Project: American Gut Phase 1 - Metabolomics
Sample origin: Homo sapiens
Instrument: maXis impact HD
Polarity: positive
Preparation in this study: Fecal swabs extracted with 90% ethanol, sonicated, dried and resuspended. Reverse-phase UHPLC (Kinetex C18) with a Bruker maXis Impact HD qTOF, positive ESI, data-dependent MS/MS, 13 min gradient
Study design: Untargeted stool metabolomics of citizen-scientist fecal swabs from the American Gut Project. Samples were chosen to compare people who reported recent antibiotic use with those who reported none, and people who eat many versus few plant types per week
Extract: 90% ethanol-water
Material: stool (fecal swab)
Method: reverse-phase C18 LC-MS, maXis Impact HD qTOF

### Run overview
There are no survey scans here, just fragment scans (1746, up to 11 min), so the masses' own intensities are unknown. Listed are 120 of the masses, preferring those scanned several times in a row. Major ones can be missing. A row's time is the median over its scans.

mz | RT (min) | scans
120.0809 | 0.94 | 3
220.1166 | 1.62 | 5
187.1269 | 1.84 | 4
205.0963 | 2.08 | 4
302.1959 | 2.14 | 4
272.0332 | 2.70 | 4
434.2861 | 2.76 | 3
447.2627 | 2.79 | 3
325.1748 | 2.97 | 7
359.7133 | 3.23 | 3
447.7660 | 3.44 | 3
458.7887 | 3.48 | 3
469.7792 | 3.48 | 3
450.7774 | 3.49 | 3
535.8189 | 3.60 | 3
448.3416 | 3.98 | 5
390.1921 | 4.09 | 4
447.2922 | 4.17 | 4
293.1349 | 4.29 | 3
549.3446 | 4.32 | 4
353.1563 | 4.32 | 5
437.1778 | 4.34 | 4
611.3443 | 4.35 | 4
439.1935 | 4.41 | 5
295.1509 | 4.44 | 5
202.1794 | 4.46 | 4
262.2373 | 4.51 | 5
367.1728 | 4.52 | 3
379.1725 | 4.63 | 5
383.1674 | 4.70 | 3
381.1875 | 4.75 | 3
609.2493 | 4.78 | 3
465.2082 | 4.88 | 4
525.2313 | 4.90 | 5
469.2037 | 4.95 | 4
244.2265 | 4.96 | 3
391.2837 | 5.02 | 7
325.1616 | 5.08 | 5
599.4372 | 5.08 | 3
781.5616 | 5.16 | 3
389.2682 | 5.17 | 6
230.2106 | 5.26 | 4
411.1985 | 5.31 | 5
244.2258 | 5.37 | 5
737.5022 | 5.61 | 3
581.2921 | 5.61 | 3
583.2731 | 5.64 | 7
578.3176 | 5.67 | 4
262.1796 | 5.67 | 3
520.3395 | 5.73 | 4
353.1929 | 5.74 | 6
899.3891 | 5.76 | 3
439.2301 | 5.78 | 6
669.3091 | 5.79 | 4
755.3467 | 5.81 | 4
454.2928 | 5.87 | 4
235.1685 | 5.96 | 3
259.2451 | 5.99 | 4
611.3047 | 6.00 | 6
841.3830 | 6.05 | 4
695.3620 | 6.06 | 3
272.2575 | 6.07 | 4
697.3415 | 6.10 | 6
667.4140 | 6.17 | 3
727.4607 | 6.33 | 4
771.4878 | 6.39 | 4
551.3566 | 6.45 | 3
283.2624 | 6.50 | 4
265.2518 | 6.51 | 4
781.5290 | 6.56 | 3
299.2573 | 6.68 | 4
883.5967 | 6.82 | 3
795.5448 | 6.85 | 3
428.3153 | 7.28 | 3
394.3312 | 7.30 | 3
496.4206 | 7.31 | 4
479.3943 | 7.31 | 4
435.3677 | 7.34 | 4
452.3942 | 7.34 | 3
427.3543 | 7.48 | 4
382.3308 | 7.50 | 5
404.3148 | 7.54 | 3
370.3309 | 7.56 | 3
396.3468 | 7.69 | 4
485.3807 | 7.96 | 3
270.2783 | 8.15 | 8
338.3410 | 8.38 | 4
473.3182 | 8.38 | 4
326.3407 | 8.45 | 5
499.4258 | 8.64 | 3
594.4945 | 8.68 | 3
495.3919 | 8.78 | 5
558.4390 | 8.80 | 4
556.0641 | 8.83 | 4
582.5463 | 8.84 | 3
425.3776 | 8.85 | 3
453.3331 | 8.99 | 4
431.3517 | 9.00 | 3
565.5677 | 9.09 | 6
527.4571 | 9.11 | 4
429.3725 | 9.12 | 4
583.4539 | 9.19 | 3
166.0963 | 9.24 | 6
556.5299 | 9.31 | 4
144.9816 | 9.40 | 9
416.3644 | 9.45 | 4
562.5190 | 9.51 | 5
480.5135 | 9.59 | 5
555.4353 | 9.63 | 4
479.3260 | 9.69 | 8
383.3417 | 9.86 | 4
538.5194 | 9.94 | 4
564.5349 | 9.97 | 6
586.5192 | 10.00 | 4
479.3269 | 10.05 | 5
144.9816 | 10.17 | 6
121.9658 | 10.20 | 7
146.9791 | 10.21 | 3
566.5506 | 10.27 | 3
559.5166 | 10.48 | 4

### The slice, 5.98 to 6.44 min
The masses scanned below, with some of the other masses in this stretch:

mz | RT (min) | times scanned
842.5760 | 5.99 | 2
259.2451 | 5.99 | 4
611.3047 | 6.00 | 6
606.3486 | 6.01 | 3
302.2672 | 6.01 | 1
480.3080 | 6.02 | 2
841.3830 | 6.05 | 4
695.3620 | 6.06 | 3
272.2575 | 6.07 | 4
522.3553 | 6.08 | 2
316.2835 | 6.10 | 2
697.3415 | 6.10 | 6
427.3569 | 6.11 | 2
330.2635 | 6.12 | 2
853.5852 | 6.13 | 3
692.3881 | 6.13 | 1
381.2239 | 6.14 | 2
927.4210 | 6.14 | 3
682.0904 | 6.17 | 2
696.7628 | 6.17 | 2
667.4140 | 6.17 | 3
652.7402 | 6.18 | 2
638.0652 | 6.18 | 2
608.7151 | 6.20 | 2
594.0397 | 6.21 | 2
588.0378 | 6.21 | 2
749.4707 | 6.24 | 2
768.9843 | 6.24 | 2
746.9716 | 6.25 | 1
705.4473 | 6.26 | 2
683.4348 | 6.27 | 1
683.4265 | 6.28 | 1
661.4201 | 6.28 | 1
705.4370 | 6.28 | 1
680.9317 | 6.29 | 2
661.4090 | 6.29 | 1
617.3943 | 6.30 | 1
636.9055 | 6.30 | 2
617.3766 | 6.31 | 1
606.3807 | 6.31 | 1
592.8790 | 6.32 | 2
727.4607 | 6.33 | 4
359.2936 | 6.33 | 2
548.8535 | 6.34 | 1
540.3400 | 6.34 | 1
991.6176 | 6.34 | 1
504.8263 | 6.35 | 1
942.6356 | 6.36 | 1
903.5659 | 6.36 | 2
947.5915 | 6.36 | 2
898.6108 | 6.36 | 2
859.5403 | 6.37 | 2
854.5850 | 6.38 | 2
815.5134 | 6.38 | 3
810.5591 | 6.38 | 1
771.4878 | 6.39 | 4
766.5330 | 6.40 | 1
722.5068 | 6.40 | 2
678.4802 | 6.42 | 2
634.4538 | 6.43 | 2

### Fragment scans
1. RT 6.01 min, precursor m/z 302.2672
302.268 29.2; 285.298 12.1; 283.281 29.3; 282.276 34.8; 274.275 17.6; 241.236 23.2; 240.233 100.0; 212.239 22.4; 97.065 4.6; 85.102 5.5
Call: Composition C17H36NO3+; not identified further. A better scan would help confirm this.

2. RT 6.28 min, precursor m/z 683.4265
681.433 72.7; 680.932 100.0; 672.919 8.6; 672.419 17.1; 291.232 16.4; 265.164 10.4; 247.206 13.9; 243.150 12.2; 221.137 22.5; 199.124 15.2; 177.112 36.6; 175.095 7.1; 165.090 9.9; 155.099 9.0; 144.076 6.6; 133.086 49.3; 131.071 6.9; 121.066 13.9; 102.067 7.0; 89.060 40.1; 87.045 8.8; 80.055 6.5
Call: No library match. No confident formula. Fragments with one fitting formula: 144.076 C5H10N3O2+, 89.060 C4H9O2+, 87.045 C4H7O2+. Often a marker: 89.060 (polyethylene glycol unit); isomers are possible.

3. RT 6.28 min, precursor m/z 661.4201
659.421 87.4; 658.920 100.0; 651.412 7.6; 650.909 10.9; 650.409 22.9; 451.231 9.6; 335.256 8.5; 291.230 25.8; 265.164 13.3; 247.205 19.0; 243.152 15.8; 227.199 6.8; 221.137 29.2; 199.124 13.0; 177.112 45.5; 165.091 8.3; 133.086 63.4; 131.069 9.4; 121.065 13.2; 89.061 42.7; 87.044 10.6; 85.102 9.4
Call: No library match. No confident formula. Fragments with one fitting formula: 121.065 C8H9O+, 87.044 C4H7O2+.

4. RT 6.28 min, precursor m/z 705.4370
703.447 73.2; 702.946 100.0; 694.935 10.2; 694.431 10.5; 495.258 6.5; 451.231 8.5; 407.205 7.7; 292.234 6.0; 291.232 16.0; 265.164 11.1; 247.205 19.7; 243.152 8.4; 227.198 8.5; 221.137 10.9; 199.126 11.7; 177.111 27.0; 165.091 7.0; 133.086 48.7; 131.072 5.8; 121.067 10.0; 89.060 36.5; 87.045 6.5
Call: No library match. No confident formula. Fragments with one fitting formula: 133.086 C6H13O3+, 89.060 C4H9O2+. Often a marker: 133.086 (polyethylene glycol unit), 89.060 (polyethylene glycol unit); isomers are possible.

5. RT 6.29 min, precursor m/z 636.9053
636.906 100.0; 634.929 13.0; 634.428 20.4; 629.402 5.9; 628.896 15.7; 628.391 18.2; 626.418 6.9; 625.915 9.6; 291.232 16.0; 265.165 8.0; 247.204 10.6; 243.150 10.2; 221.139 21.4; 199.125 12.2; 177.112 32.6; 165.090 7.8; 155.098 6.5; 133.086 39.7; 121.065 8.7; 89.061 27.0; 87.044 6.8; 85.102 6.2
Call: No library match. No confident formula. Fragments with one fitting formula: 133.086 C6H13O3+, 121.065 C8H9O+, 87.044 C4H7O2+. Often a marker: 133.086 (polyethylene glycol unit); isomers are possible.

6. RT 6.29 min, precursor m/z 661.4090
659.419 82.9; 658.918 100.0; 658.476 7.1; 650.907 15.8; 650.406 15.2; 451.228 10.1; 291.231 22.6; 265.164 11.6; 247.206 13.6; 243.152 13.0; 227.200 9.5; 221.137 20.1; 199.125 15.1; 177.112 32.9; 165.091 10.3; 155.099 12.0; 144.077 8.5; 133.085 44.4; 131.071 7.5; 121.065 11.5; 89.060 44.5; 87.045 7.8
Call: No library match. No confident formula. Fragments with one fitting formula: 121.065 C8H9O+, 89.060 C4H9O2+, 87.045 C4H7O2+. Often a marker: 89.060 (polyethylene glycol unit); isomers are possible.

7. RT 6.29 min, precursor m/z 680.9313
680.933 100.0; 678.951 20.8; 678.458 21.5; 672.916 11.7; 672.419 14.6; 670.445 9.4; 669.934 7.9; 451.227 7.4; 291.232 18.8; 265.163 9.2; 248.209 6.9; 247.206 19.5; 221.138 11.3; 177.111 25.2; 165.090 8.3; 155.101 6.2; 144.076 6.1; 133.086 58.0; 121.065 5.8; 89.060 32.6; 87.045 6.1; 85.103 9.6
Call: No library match. No confident formula. Fragments with one fitting formula: 133.086 C6H13O3+, 121.065 C8H9O+, 89.060 C4H9O2+, 87.045 C4H7O2+. Often a marker: 133.086 (polyethylene glycol unit), 89.060 (polyethylene glycol unit); isomers are possible.

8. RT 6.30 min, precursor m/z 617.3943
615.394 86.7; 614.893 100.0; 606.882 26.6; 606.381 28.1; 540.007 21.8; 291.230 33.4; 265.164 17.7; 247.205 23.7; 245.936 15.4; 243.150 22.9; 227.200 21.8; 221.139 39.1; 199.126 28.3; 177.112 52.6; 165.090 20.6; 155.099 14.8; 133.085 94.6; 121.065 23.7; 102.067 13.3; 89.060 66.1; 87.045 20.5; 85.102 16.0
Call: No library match. No confident formula. Fragments with one fitting formula: 121.065 C8H9O+, 89.060 C4H9O2+, 85.102 C6H13+. Often a marker: 89.060 (polyethylene glycol unit); isomers are possible.

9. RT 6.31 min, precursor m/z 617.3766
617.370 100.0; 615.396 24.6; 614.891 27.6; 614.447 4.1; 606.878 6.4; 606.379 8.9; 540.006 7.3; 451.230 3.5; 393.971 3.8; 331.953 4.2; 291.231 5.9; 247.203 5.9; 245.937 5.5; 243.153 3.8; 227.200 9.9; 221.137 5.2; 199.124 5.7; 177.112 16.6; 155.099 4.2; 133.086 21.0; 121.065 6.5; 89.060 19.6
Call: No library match. No confident formula. Fragments with one fitting formula: 133.086 C6H13O3+, 121.065 C8H9O+, 89.060 C4H9O2+. Often a marker: 133.086 (polyethylene glycol unit), 89.060 (polyethylene glycol unit); isomers are possible.

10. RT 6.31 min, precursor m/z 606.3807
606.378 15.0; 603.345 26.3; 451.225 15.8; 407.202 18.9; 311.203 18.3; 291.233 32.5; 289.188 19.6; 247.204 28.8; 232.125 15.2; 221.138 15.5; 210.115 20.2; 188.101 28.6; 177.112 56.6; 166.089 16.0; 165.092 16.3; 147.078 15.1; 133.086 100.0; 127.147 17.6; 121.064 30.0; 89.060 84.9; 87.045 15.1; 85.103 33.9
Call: Tentative composition C28H57NNaO11+. This ion alone may not settle the call.
Annotated peaks: 606.378 = precursor; 311.203 = C14H31O7+; 247.204 = C17H27O+; 232.125 = C18H16+•; 221.138 = C10H21O5+; 177.112 = C8H17O4+; 133.086 = C6H13O3+; 127.147 = C9H19+; 121.064 = C8H9O+; 89.060 = C4H9O2+

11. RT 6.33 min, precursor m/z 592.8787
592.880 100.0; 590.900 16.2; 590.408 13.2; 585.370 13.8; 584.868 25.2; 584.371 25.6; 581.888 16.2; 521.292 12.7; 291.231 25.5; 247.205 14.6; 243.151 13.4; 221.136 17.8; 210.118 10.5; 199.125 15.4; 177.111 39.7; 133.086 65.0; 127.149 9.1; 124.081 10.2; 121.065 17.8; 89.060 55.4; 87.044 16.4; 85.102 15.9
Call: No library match. No confident formula. Fragments with one fitting formula: 133.086 C6H13O3+, 121.065 C8H9O+, 89.060 C4H9O2+, 87.044 C4H7O2+. Often a marker: 133.086 (polyethylene glycol unit), 89.060 (polyethylene glycol unit); isomers are possible.

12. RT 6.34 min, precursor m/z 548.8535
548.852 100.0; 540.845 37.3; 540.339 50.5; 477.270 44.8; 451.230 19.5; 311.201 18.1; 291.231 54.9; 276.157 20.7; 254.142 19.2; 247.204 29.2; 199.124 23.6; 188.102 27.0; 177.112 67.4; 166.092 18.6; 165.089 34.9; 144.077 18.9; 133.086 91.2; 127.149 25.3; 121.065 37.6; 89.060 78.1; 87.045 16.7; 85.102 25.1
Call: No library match. No confident formula. Fragments with one fitting formula: 133.086 C6H13O3+, 89.060 C4H9O2+, 87.045 C4H7O2+. Often a marker: 133.086 (polyethylene glycol unit), 89.060 (polyethylene glycol unit); isomers are possible.

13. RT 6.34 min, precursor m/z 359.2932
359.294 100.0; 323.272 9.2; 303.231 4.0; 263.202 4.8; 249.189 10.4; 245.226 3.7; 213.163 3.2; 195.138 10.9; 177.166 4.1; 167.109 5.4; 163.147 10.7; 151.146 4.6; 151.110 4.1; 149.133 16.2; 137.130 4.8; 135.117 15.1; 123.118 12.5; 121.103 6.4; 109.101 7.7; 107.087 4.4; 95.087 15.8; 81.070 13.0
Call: Tentatively Lithocholic acid, CC(CCC(=O)O)C1CCC2C3CCC4CC(O)CCC4(C)C3CCC12C or a related isomer (C24H40O3, [M+H-H2O]+).

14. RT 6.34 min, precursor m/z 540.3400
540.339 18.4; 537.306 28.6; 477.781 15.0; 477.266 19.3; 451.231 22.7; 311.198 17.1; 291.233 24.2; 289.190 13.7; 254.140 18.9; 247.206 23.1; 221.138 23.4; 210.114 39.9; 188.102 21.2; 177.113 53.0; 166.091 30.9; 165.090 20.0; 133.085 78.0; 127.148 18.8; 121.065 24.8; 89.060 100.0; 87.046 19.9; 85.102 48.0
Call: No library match. No confident formula. Fragments with one fitting formula: 127.148 C9H19+, 89.060 C4H9O2+. Often a marker: 89.060 (polyethylene glycol unit); isomers are possible.

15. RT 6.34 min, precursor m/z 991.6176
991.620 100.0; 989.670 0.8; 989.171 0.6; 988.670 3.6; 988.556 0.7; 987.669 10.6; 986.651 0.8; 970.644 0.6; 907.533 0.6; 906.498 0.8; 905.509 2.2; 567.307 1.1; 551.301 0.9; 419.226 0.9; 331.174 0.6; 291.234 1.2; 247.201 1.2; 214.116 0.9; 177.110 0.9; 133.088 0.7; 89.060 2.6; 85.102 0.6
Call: Tentative composition C49H92NaO18+. This ion alone may not settle the call.

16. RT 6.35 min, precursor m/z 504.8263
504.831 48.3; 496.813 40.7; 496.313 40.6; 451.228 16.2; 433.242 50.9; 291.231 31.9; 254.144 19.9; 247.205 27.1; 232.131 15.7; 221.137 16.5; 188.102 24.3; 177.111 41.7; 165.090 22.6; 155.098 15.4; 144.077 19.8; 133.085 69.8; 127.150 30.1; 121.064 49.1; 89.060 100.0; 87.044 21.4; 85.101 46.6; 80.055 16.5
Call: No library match. No confident formula. Fragments with one fitting formula: 89.060 C4H9O2+, 87.044 C4H7O2+, 85.101 C6H13+. Often a marker: 89.060 (polyethylene glycol unit); isomers are possible.

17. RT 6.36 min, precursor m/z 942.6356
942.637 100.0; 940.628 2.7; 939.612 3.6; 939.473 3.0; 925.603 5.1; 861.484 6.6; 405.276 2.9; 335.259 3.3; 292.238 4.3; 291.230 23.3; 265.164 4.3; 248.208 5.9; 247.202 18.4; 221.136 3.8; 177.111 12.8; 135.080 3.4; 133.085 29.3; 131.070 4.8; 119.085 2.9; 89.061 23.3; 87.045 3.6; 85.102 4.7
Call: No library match. No confident formula. Fragments with one fitting formula: 119.085 C9H11+, 87.045 C4H7O2+, 85.102 C6H13+.

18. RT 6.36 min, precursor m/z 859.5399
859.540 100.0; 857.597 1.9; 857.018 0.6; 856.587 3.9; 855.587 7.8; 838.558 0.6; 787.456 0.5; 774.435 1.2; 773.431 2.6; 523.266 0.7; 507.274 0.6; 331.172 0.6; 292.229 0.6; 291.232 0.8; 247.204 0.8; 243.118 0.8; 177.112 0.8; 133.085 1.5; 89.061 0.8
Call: Tentative composition C43H80NaO15+.

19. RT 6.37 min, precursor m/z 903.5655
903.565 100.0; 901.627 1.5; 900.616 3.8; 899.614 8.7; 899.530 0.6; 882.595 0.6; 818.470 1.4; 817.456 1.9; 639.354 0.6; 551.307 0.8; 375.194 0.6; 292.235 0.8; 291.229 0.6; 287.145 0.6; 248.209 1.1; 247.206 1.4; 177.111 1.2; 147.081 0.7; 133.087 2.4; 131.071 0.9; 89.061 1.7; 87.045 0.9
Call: Tentative composition C45H84NaO16+. This ion alone may not settle the call.

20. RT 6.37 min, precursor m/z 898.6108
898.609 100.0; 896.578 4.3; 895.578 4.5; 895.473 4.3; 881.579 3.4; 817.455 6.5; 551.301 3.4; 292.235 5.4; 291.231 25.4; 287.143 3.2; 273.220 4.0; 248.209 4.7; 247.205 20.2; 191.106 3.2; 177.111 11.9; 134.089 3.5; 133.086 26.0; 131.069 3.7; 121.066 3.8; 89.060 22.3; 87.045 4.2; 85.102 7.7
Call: Tentatively CCCCCCCCCc1ccc(OCCOCCOCCOCCOCCOCCOCCOCCOCCOCCOCCOCCOCCOCCOCCO)cc1 or a related isomer (C45H84O16, [M+NH4]+).
Ranked candidates for C45H84O16 [M+NH4]+: CCCCCCCCCc1ccc(OCCOCCOCCOCCOCCOCCOCCOCCOCCOCCOCCOCCOCCOCCOCCO)cc1: 0.39; CCC(C)CCC(CC)c1ccc(OCCOCCOCCOCCOCCOCCOCCOCCOCCOCCOCCOCCOCCOCCOCCO)cc1: 0.04; other: 0.57
Annotated peaks: 898.609 = precursor; 881.579 = C45H85O16+; 551.301 = C26H47O12+; 291.231 = C19H31O2+; 287.143 = C21H19O+; 273.220 = C19H29O+; 247.205 = C17H27O+; 191.106 = C12H15O2+; 177.111 = C8H17O4+; 133.086 = C6H13O3+; 131.069 = C6H11O3+; 89.060 = C4H9O2+; 87.045 = C4H7O2+

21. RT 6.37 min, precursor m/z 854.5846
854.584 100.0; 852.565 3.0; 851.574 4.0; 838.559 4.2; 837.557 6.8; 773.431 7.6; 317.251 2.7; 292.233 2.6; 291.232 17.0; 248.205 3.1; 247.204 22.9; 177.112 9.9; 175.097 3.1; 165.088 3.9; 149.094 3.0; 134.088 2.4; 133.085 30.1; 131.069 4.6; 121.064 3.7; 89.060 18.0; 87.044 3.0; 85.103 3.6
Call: Tentatively CCCCCCCCCc1ccc(OCCOCCOCCOCCOCCOCCOCCOCCOCCOCCOCCOCCOCCOCCO)cc1 or a related isomer (C43H80O15, [M+NH4]+).
Ranked candidates for C43H80O15 [M+NH4]+: CCCCCCCCCc1ccc(OCCOCCOCCOCCOCCOCCOCCOCCOCCOCCOCCOCCOCCOCCO)cc1: 0.41; CCCCCCC(C)(C)c1ccc(OCCOCCOCCOCCOCCOCCOCCOCCOCCOCCOCCOCCOCCOCCO)cc1: 0.19; other: 0.40
Annotated peaks: 854.584 = precursor; 837.557 = C43H81O15+; 291.232 = C19H31O2+; 247.204 = C17H27O+; 177.112 = C8H17O4+; 133.085 = C6H13O3+; 121.064 = C8H9O+; 89.060 = C4H9O2+; 87.044 = C4H7O2+

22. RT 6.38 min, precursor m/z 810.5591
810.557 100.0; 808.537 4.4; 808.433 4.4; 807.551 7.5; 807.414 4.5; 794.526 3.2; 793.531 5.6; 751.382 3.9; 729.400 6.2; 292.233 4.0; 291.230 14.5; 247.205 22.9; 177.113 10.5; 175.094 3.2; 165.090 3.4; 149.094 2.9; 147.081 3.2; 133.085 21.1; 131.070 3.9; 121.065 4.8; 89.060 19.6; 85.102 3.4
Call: Tentatively CCCCCCCCCc1ccc(OCCOCCOCCOCCOCCOCCOCCOCCOCCOCCOCCOCCOCCO)cc1 or a related isomer (C41H76O14, [M+NH4]+).
Ranked candidates for C41H76O14 [M+NH4]+: CCCCCCCCCc1ccc(OCCOCCOCCOCCOCCOCCOCCOCCOCCOCCOCCOCCOCCO)cc1: 0.22; CCCCCCC(C)(C)c1ccc(OCCOCCOCCOCCOCCOCCOCCOCCOCCOCCOCCOCCOCCO)cc1: 0.05; CCC(C)CCC(CC)c1ccc(OCCOCCOCCOCCOCCOCCOCCOCCOCCOCCOCCOCCOCCO)cc1: 0.05; CCCCCC(C)(CC)c1ccc(OCCOCCOCCOCCOCCOCCOCCOCCOCCOCCOCCOCCOCCO)cc1: 0.03; other: 0.65
Annotated peaks: 810.557 = precursor; 794.526 = C40H76NO14+; 793.531 = C41H77O14+; 291.230 = C19H31O2+; 247.205 = C17H27O+; 177.113 = C8H17O4+; 165.090 = C10H13O2+; 147.081 = C10H11O+; 133.085 = C6H13O3+; 131.070 = C6H11O3+; 121.065 = C8H9O+; 89.060 = C4H9O2+; 85.102 = C6H13+

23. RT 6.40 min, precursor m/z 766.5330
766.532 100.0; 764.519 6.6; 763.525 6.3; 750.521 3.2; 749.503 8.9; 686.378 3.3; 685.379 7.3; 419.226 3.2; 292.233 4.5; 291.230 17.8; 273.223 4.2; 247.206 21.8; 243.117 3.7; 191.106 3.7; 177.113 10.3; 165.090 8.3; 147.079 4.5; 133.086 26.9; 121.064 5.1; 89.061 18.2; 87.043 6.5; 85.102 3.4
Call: Tentative composition C39H76NO13+.
Ranked candidates for C39H72O13 [M+NH4]+: CCCCCCCCCc1ccc(OCCOCCOCCOCCOCCOCCOCCOCCOCCOCCOCCOCCO)cc1: 0.48; other: 0.52
Annotated peaks: 766.532 = precursor; 749.503 = C39H73O13+; 419.226 = C20H35O9+; 291.230 = C19H31O2+; 247.206 = C17H27O+; 243.117 = C19H15+; 191.106 = C12H15O2+; 165.090 = C10H13O2+; 147.079 = C10H11O+; 133.086 = C6H13O3+; 121.064 = C8H9O+; 87.043 = C4H7O2+

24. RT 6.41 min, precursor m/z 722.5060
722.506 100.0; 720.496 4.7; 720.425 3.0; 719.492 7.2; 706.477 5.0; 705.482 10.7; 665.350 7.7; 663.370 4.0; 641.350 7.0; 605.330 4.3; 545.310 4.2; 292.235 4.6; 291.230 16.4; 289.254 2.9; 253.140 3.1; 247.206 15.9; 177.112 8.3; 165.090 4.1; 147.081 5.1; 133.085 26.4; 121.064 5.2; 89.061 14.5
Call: Tentatively CCCCCCCCCc1ccc(OCCOCCOCCOCCOCCOCCOCCOCCOCCOCCOCCO)cc1 (C37H68O12, [M+NH4]+).

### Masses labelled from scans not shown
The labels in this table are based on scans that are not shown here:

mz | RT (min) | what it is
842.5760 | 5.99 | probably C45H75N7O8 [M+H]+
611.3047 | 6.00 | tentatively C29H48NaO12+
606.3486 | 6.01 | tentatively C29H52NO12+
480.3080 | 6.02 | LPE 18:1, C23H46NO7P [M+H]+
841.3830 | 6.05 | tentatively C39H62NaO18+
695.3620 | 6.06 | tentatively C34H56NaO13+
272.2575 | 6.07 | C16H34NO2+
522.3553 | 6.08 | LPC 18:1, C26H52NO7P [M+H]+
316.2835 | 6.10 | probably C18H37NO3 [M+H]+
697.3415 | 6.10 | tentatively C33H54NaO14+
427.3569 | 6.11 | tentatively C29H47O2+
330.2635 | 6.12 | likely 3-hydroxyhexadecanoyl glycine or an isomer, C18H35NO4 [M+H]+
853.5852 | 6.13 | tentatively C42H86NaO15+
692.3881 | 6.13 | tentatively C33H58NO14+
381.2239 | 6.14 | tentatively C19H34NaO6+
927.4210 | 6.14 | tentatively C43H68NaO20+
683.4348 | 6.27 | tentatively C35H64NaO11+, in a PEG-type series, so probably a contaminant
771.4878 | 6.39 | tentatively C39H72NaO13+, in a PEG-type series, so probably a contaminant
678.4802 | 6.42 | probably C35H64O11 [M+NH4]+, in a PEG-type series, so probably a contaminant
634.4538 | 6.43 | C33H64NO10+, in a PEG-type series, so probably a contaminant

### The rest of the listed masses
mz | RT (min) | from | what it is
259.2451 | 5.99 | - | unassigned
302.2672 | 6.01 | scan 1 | probably C17H36NO3+
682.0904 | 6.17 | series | probably an ethoxylated polymer, in a series 44.026 Da apart in neutral mass
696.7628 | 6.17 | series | probably an ethoxylated polymer, in a series 44.026 Da apart in neutral mass
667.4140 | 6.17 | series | probably an ethoxylated polymer, in a series 44.026 Da apart in neutral mass
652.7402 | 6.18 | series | probably an ethoxylated polymer, in a series 44.026 Da apart in neutral mass
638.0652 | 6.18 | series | probably an ethoxylated polymer, in a series 44.026 Da apart in neutral mass
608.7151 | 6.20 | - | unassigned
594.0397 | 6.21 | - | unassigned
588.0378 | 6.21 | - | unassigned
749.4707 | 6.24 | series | probably an ethoxylated polymer, in a series 44.026 Da apart in neutral mass
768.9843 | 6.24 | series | probably an ethoxylated polymer, in a series 44.026 Da apart in neutral mass
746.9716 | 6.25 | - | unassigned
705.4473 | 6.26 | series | probably an ethoxylated polymer, in a series 44.026 Da apart in neutral mass
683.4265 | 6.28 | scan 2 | unassigned
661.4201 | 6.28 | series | probably an ethoxylated polymer, in a series 44.026 Da apart in neutral mass
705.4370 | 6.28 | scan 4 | unassigned
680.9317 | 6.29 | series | probably an ethoxylated polymer, in a series 44.026 Da apart in neutral mass
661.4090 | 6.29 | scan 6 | unassigned
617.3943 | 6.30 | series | probably an ethoxylated polymer, in a series 44.026 Da apart in neutral mass
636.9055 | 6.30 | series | probably an ethoxylated polymer, in a series 44.026 Da apart in neutral mass
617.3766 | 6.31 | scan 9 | unassigned
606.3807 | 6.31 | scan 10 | tentatively C28H57NNaO11+
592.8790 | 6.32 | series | probably an ethoxylated polymer, in a series 44.026 Da apart in neutral mass
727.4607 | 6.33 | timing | probably [M+Na]+ of the molecule that gives 722.5068 (C37H68O12), usually a lab contaminant
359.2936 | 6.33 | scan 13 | tentatively Lithocholic acid or an isomer, C24H40O3 [M+H-H2O]+
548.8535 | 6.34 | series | probably an ethoxylated polymer, in a series 44.026 Da apart in neutral mass
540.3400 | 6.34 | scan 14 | unassigned
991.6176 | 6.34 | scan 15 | tentatively C49H92NaO18+, in a PEG-type series, so probably a contaminant
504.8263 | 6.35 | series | probably an ethoxylated polymer, in a series 44.026 Da apart in neutral mass
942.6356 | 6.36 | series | probably an ethoxylated polymer, in a series 44.026 Da apart in neutral mass
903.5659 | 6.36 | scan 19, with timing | probably [M+Na]+ of the molecule that gives 898.6108 (C45H84O16), usually a lab contaminant
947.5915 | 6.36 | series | probably an ethoxylated polymer, in a series 44.026 Da apart in neutral mass
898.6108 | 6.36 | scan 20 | tentatively CCCCCCCCCc1ccc(OCCOCCOCCOCCOCCOCCOCCOCCOCCOCCOCCOCCOCCOCCOCCO)cc1 or an isomer, C45H84O16 [M+NH4]+, usually a lab contaminant
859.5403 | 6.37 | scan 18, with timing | probably [M+Na]+ of the molecule that gives 854.5850 (C43H80O15), usually a lab contaminant
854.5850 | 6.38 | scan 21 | tentatively CCCCCCCCCc1ccc(OCCOCCOCCOCCOCCOCCOCCOCCOCCOCCOCCOCCOCCOCCO)cc1 or an isomer, C43H80O15 [M+NH4]+, usually a lab contaminant
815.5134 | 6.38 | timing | probably [M+Na]+ of the molecule that gives 810.5591 (C41H76O14), usually a lab contaminant
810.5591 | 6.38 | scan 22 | tentatively CCCCCCCCCc1ccc(OCCOCCOCCOCCOCCOCCOCCOCCOCCOCCOCCOCCOCCO)cc1 or an isomer, C41H76O14 [M+NH4]+, usually a lab contaminant
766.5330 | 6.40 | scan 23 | tentatively C39H76NO13+, in a PEG-type series, so probably a contaminant
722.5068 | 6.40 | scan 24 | tentatively CCCCCCCCCc1ccc(OCCOCCOCCOCCOCCOCCOCCOCCOCCOCCOCCO)cc1, C37H68O12 [M+NH4]+, usually a lab contaminant

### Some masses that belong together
- At 6.36 min, 2 masses probably come from one molecule, tentatively CCCCCCCCCc1ccc(OCCOCCOCCOCCOCCOCCOCCOCCOCCOCCOCCOCCOCCOCCOCCO)cc1 or an isomer (C45H84O16), usually a lab contaminant: 898.6108 [M+NH4]+ and 903.5659 [M+Na]+.
- At 6.38 min, 2 masses probably come from one molecule, tentatively CCCCCCCCCc1ccc(OCCOCCOCCOCCOCCOCCOCCOCCOCCOCCOCCOCCOCCOCCO)cc1 or an isomer (C43H80O15), usually a lab contaminant: 854.5850 [M+NH4]+ and 859.5403 [M+Na]+.
- At 6.38 min, 2 masses probably come from one molecule, tentatively CCCCCCCCCc1ccc(OCCOCCOCCOCCOCCOCCOCCOCCOCCOCCOCCOCCOCCO)cc1 or an isomer (C41H76O14), usually a lab contaminant: 810.5591 [M+NH4]+ and 815.5134 [M+Na]+.
- At 6.40 min, 2 masses probably come from one molecule, tentatively CCCCCCCCCc1ccc(OCCOCCOCCOCCOCCOCCOCCOCCOCCOCCOCCO)cc1 (C37H68O12), usually a lab contaminant: 722.5068 [M+NH4]+ and 727.4607 [M+Na]+.